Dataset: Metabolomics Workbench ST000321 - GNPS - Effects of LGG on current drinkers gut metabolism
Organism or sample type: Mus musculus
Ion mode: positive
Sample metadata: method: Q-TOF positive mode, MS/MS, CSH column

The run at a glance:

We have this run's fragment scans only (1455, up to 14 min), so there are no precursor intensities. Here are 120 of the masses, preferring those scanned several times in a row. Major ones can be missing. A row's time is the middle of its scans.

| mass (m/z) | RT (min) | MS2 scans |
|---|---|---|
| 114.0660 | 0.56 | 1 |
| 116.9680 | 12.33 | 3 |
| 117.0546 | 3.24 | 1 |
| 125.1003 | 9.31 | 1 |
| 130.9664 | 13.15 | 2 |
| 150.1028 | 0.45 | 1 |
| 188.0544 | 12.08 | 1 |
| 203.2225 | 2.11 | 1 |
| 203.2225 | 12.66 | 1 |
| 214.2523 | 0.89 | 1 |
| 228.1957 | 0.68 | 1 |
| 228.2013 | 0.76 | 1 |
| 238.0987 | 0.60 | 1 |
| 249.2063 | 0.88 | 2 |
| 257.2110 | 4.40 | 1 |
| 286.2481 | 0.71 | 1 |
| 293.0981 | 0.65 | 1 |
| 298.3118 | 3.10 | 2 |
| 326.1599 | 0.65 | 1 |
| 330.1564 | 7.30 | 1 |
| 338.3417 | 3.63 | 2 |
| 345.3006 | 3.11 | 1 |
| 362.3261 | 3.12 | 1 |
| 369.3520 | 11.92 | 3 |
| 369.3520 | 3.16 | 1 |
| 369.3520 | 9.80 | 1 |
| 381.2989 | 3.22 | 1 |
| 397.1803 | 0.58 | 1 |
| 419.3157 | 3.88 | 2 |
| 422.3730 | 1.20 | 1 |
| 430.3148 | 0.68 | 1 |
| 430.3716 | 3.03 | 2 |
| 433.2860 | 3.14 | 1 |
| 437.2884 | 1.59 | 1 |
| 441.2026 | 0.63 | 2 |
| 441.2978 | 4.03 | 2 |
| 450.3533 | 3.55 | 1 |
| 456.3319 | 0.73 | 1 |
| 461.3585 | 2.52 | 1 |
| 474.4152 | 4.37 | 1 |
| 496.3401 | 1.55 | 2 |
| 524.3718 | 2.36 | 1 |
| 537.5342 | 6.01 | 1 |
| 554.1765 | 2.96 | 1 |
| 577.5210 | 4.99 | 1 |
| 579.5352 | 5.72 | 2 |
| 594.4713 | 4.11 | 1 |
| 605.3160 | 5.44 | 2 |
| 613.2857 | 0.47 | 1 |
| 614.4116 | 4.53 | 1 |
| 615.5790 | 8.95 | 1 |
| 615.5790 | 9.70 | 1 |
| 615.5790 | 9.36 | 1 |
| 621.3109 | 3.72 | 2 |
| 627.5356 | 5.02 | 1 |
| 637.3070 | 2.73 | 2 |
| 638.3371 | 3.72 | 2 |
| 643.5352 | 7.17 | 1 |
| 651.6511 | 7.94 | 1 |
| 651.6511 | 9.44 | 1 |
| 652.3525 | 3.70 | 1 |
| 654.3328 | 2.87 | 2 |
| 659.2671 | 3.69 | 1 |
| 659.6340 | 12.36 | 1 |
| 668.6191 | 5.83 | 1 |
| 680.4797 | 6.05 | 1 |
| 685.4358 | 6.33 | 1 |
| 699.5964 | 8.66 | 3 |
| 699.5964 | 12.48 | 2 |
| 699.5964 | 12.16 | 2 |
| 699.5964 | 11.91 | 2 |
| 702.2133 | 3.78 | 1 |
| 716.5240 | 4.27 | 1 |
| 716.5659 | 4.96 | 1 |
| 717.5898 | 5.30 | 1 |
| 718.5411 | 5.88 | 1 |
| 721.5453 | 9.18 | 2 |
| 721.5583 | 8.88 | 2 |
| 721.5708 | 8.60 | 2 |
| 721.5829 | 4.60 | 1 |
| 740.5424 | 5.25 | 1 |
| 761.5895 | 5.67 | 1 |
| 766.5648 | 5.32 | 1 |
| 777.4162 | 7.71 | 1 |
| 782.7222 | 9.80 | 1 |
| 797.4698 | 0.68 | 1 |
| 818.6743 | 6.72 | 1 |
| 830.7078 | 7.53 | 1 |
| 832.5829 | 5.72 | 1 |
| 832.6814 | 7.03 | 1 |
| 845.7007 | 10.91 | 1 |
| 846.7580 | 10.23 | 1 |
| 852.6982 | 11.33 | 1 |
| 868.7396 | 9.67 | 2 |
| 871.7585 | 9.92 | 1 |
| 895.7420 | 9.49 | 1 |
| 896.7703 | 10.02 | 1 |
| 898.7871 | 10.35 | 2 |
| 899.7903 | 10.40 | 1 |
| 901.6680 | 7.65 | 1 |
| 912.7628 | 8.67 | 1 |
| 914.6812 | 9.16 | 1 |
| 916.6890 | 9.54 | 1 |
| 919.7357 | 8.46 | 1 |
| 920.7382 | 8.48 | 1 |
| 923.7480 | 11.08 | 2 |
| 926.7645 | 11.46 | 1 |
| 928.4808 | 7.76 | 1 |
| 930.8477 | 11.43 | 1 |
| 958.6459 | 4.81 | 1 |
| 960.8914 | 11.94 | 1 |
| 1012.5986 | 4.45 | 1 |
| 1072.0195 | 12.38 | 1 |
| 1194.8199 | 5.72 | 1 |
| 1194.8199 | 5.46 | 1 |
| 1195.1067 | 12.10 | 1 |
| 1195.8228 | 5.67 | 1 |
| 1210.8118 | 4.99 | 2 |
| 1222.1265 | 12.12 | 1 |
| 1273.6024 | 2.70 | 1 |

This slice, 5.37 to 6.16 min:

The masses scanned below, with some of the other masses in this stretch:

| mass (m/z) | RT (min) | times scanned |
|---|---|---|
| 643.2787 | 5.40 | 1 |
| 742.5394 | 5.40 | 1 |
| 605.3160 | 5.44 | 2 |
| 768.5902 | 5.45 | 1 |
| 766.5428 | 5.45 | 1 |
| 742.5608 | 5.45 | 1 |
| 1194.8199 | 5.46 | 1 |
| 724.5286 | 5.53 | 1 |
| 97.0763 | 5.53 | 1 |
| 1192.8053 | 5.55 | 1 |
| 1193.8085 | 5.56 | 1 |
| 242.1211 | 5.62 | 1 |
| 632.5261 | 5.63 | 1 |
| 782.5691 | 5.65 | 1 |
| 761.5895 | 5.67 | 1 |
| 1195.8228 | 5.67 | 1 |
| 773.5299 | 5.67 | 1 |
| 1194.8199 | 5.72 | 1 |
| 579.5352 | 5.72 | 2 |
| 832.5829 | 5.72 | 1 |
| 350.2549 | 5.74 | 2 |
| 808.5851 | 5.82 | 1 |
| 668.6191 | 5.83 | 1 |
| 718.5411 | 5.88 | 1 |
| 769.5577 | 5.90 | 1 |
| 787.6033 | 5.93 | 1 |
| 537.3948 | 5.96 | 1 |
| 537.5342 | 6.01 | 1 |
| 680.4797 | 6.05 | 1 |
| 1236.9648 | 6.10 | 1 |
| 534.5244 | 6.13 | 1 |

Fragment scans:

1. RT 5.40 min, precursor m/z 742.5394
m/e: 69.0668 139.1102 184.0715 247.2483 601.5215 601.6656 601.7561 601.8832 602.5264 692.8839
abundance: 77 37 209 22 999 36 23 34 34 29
Best ion formula, uncertain: C41H77NO8P+. This scan alone may not settle the call.

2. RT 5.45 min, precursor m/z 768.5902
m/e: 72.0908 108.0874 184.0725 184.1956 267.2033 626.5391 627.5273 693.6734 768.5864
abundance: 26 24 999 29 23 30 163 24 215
[M+H]+ of PC O-36:4, C44H82NO7P (rule-based lipid annotation).
Assigned peaks:
184.0725 C5H15NO4P+
768.5864 precursor

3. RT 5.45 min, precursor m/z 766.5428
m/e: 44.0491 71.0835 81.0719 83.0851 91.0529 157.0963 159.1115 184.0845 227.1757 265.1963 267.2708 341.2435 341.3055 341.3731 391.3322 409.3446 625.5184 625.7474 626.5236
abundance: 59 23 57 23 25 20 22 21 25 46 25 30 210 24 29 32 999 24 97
Ion C43H77NO8P+, likely [M+H]+ of C43H76NO8P; structure open. Confidence 0.93. Class: Glycerophospholipids.
Assigned peaks:
44.0491 C2H6N+
341.3055 C24H39N+•

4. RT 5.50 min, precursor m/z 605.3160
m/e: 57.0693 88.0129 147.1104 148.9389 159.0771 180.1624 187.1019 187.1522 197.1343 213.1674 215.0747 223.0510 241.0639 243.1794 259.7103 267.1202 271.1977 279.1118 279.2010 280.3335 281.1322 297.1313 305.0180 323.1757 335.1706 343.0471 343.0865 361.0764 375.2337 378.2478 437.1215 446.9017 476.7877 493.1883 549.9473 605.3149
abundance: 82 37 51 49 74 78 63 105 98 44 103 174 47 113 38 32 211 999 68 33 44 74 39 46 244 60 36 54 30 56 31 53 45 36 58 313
[M+H]+ of C33H50O6P2; best candidate, uncertain: Bis (2,4-di-tert-butylphenyl) pentaerythritol diphosphite, CC(C)(C)c1ccc(OP2OCC3(CO2)COP(Oc2ccc(C(C)(C)C)cc2C(C)(C)C)OC3)c(C(C)(C)C)c1. Confidence 0.51. Class: Benzene and substituted derivatives.
Ranked candidates for C33H50O6P2 [M+H]+:
Bis (2,4-di-tert-butylphenyl) pentaerythritol diphosphite, CC(C)(C)c1ccc(OP2OCC3(CO2)COP(Oc2ccc(C(C)(C)C)cc2C(C)(C)C)OC3)c(C(C)(C)C)c1 51%
CC(C)(C)c1ccc(OP2COC3(CO2)COP(Oc2ccc(C(C)(C)C)cc2C(C)(C)C)OC3)c(C(C)(C)C)c1 7%
CC(C)(C)c1ccc(C(C)(C)C)c(OP2OCC3(CO2)COP(Oc2cc(C(C)(C)C)ccc2C(C)(C)C)OC3)c1 4%
CC(C)(C)c1cccc(C(C)(C)C)c1OP1OCC2(CO1)COP(Oc1c(C(C)(C)C)cccc1C(C)(C)C)OC2 3%
none of these 35%
Assigned peaks:
57.0693 C4H9+
223.0510 C11H12O3P+
279.1118 C8H25O6P2+
281.1322 C22H17+
323.1757 C18H28O3P+
343.0471 C14H17O6P2+
605.3149 precursor

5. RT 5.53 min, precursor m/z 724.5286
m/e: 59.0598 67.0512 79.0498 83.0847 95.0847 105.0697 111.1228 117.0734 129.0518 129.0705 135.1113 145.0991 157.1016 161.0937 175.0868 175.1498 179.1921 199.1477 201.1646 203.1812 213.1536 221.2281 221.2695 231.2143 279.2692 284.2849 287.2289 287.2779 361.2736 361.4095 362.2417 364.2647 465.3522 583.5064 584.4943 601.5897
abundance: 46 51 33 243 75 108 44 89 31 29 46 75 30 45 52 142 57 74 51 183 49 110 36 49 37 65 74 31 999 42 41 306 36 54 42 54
Composition C41H75NO7P+; not identified further.

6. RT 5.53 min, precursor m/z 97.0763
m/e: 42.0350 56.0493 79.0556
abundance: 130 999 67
Best ion formula, uncertain: C5H9N2+. Confidence 0.88.
Assigned peaks:
56.0493 C3H6N+ (loss of C2H3N)

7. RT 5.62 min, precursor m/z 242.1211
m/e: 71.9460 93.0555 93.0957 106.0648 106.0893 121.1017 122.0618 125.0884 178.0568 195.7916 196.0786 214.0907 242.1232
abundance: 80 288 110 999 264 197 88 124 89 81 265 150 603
Losses from the precursor: C2H6O to 196.0786. Small ions: 106.0648 C7H8N+. Candidate ion formulas, none certain: C12H20NO2S+, score 0.20. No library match.

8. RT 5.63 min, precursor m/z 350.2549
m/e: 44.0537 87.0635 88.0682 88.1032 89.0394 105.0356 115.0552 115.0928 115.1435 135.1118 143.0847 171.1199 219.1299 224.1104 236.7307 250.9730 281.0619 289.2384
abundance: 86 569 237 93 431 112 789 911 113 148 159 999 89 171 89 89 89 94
Small ions: 143.0847 C11H11+, 135.1118 C5H15N2O2+. Formula: undetermined. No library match.

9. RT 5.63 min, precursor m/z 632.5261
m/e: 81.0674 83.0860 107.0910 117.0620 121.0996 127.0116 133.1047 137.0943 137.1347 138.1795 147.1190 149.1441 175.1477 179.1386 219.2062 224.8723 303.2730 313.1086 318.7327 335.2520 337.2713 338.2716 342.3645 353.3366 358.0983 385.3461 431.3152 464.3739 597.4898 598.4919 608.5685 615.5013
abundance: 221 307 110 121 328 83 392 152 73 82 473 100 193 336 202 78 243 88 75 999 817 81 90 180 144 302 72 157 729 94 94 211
Composition C39H70NO5+; not identified further. Some main peaks are unassigned, so the spectrum may be mixed.

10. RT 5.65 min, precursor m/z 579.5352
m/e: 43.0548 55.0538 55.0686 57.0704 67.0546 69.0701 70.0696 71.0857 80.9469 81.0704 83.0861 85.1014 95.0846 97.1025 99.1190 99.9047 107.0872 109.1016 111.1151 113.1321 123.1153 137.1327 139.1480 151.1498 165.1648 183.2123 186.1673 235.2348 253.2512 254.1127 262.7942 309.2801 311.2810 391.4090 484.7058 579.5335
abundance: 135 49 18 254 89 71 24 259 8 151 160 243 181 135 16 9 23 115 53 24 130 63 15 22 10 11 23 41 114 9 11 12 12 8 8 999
Ion C37H71O4+, likely [M+H-H2O]+ of C37H72O5; structure open. Confidence 0.84. Class: Glycerolipids.
Assigned peaks:
43.0548 C3H7+
55.0538 C4H7+
57.0704 C4H9+
67.0546 C5H7+
69.0701 C5H9+
71.0857 C5H11+
81.0704 C6H9+
83.0861 C6H11+
85.1014 C6H13+
95.0846 C7H11+
109.1016 C8H13+
113.1321 C8H17+
123.1153 C9H15+
137.1327 C10H17+
139.1480 C10H19+
253.2512 C17H33O+
579.5335 precursor

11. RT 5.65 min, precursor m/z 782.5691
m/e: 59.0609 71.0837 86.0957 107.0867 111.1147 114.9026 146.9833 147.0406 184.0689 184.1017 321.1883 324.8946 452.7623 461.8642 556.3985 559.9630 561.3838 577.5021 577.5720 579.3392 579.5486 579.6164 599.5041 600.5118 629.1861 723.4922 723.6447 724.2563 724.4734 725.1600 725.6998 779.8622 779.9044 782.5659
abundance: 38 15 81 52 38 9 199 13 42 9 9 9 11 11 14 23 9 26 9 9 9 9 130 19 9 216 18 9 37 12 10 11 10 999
Best ion formula, uncertain: C42H82NNaO8P+. Confidence 0.77.
Assigned peaks:
86.0957 C5H12N+
146.9833 C4H4O4P+
147.0406 C7H8NaO2+
579.5486 C41H71O+
723.4922 C39H73NaO8P+ (loss of C3H9N)
782.5659 precursor

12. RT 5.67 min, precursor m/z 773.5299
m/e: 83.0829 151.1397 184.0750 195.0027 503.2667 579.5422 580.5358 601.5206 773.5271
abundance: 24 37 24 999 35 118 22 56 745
Ion C40H79NaO10P+, likely [M+Na]+ of C40H79O10P; structure open. Confidence 0.93. Class: Glycerophospholipids.
Assigned peaks:
195.0027 C3H9NaO6P+
773.5271 precursor

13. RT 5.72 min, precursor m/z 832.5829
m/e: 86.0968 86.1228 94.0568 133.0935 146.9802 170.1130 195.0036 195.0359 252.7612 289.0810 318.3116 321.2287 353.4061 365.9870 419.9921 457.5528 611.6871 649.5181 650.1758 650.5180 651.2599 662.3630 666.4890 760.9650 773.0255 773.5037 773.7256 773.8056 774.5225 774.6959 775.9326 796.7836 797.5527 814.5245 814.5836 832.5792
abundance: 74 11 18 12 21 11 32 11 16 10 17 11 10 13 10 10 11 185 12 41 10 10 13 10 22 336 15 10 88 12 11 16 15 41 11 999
Probably PC 38:4, C46H84NO8P, as [M+Na]+. Confidence 0.74.
Assigned peaks:
86.0968 C5H12N+
146.9802 C2H5NaO4P+
318.3116 C20H41NNa+
649.5181 C43H69O4+
773.5037 C43H75NaO8P+ (loss of C3H9N)
832.5792 precursor

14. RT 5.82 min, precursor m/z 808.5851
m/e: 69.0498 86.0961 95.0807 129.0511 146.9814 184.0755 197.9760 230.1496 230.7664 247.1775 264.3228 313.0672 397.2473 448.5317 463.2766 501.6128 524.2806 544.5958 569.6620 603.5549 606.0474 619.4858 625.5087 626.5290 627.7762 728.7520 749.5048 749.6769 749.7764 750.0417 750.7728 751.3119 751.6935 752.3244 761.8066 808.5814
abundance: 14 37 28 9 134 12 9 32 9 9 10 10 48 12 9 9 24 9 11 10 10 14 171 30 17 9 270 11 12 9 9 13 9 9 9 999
Best ion formula, uncertain: C44H84NNaO8P+. Confidence 0.55.
Assigned peaks:
86.0961 C5H12N+
146.9814 C2H5NaO4P+
184.0755 C12H10NO+
397.2473 C20H39NaO4P+
749.5048 C41H75NaO8P+ (loss of C3H9N)
808.5814 precursor

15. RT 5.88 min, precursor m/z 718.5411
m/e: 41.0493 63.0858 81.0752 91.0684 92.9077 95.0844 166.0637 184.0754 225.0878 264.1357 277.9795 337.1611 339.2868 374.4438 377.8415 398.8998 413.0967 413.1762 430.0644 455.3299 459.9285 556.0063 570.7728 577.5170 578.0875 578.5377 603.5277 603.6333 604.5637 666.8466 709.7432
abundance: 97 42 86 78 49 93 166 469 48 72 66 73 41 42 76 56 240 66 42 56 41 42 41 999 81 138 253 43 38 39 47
The ion is best explained as C39H77NO8P+.
Assigned peaks:
95.0844 C7H11+
166.0637 C12H8N+
184.0754 C12H10NO+
225.0878 C8H18O5P+
264.1357 C11H23NO4P+
577.5170 C37H69O4+

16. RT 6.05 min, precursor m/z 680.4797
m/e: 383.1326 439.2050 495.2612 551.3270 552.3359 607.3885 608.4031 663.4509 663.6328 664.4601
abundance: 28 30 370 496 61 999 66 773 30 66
Likely Tris(2,4-di-tert-butylphenyl)phosphate, CC(C)(C)c1ccc(OP(=O)(Oc2ccc(C(C)(C)C)cc2C(C)(C)C)Oc2ccc(C(C)(C)C)cc2C(C)(C)C)c(C(C)(C)C)c1 (C42H63O4P, [M+NH4]+). Confidence 0.72. Class: Organic phosphoric acids and derivatives.
Ranked candidates for C42H63O4P [M+NH4]+:
Tris(2,4-di-tert-butylphenyl)phosphate, CC(C)(C)c1ccc(OP(=O)(Oc2ccc(C(C)(C)C)cc2C(C)(C)C)Oc2ccc(C(C)(C)C)cc2C(C)(C)C)c(C(C)(C)C)c1 72%
tris(3,5-ditert-butylphenyl) phosphate, CC(C)(C)c1cc(OP(=O)(Oc2cc(C(C)(C)C)cc(C(C)(C)C)c2)Oc2cc(C(C)(C)C)cc(C(C)(C)C)c2)cc(C(C)(C)C)c1 4%
none of these 24%
Assigned peaks:
551.3270 C34H48O4P+
607.3885 C38H56O4P+ (loss of C4H11N)
663.4509 C42H64O4P+ (loss of NH3)

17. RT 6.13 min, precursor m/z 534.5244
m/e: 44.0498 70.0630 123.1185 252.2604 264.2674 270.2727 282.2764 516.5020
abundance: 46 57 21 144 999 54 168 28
Cer 18:1;O2/17:0, C35H69NO3, [M+H-H2O]+; ceramide by its class-specific fragments. Double-bond positions are not determined.
Assigned peaks:
44.0498 C2H6N+
264.2674 C18H34N+

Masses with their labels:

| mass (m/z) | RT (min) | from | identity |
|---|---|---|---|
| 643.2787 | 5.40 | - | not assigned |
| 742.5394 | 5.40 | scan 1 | tentatively C41H77NO8P+ |
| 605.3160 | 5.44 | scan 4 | tentatively Bis (2,4-di-tert-butylphenyl) pentaerythritol diphosphite, C33H50O6P2 [M+H]+, usually a lab contaminant |
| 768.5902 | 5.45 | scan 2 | PC O-36:4, C44H82NO7P [M+H]+ |
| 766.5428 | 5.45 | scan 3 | probably C43H76NO8P [M+H]+ |
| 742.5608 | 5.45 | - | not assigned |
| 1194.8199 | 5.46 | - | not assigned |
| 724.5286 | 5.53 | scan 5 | probably C41H75NO7P+ |
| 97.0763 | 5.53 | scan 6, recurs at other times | tentatively C5H9N2+ (perhaps background, or a peak's tail) |
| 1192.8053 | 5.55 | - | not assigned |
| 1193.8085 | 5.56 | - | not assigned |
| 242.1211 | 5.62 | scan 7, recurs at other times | not assigned (perhaps background, or a peak's tail) |
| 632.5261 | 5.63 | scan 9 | probably C39H70NO5+ (the spectrum may be mixed) |
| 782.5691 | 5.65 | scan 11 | tentatively C42H82NNaO8P+ |
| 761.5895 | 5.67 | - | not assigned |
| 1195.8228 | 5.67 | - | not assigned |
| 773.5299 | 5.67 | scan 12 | probably C40H79O10P [M+Na]+ |
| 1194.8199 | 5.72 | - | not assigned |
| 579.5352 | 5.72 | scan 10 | probably C37H72O5 [M+H-H2O]+ |
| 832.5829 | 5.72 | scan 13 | likely PC 38:4, C46H84NO8P [M+Na]+ |
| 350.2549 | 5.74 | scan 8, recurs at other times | not assigned (perhaps background, or a peak's tail) |
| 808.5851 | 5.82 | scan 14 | tentatively C44H84NNaO8P+ |
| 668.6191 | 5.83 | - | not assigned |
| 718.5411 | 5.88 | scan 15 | C39H77NO8P+ |
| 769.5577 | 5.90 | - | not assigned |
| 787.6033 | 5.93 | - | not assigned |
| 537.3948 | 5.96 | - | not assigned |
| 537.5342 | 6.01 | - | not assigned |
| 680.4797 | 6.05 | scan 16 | likely Tris(2,4-di-tert-butylphenyl)phosphate, C42H63O4P [M+NH4]+, usually a lab contaminant |
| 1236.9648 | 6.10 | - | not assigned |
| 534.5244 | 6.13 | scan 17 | Cer 18:1;O2/17:0, C35H69NO3 [M+H-H2O]+ |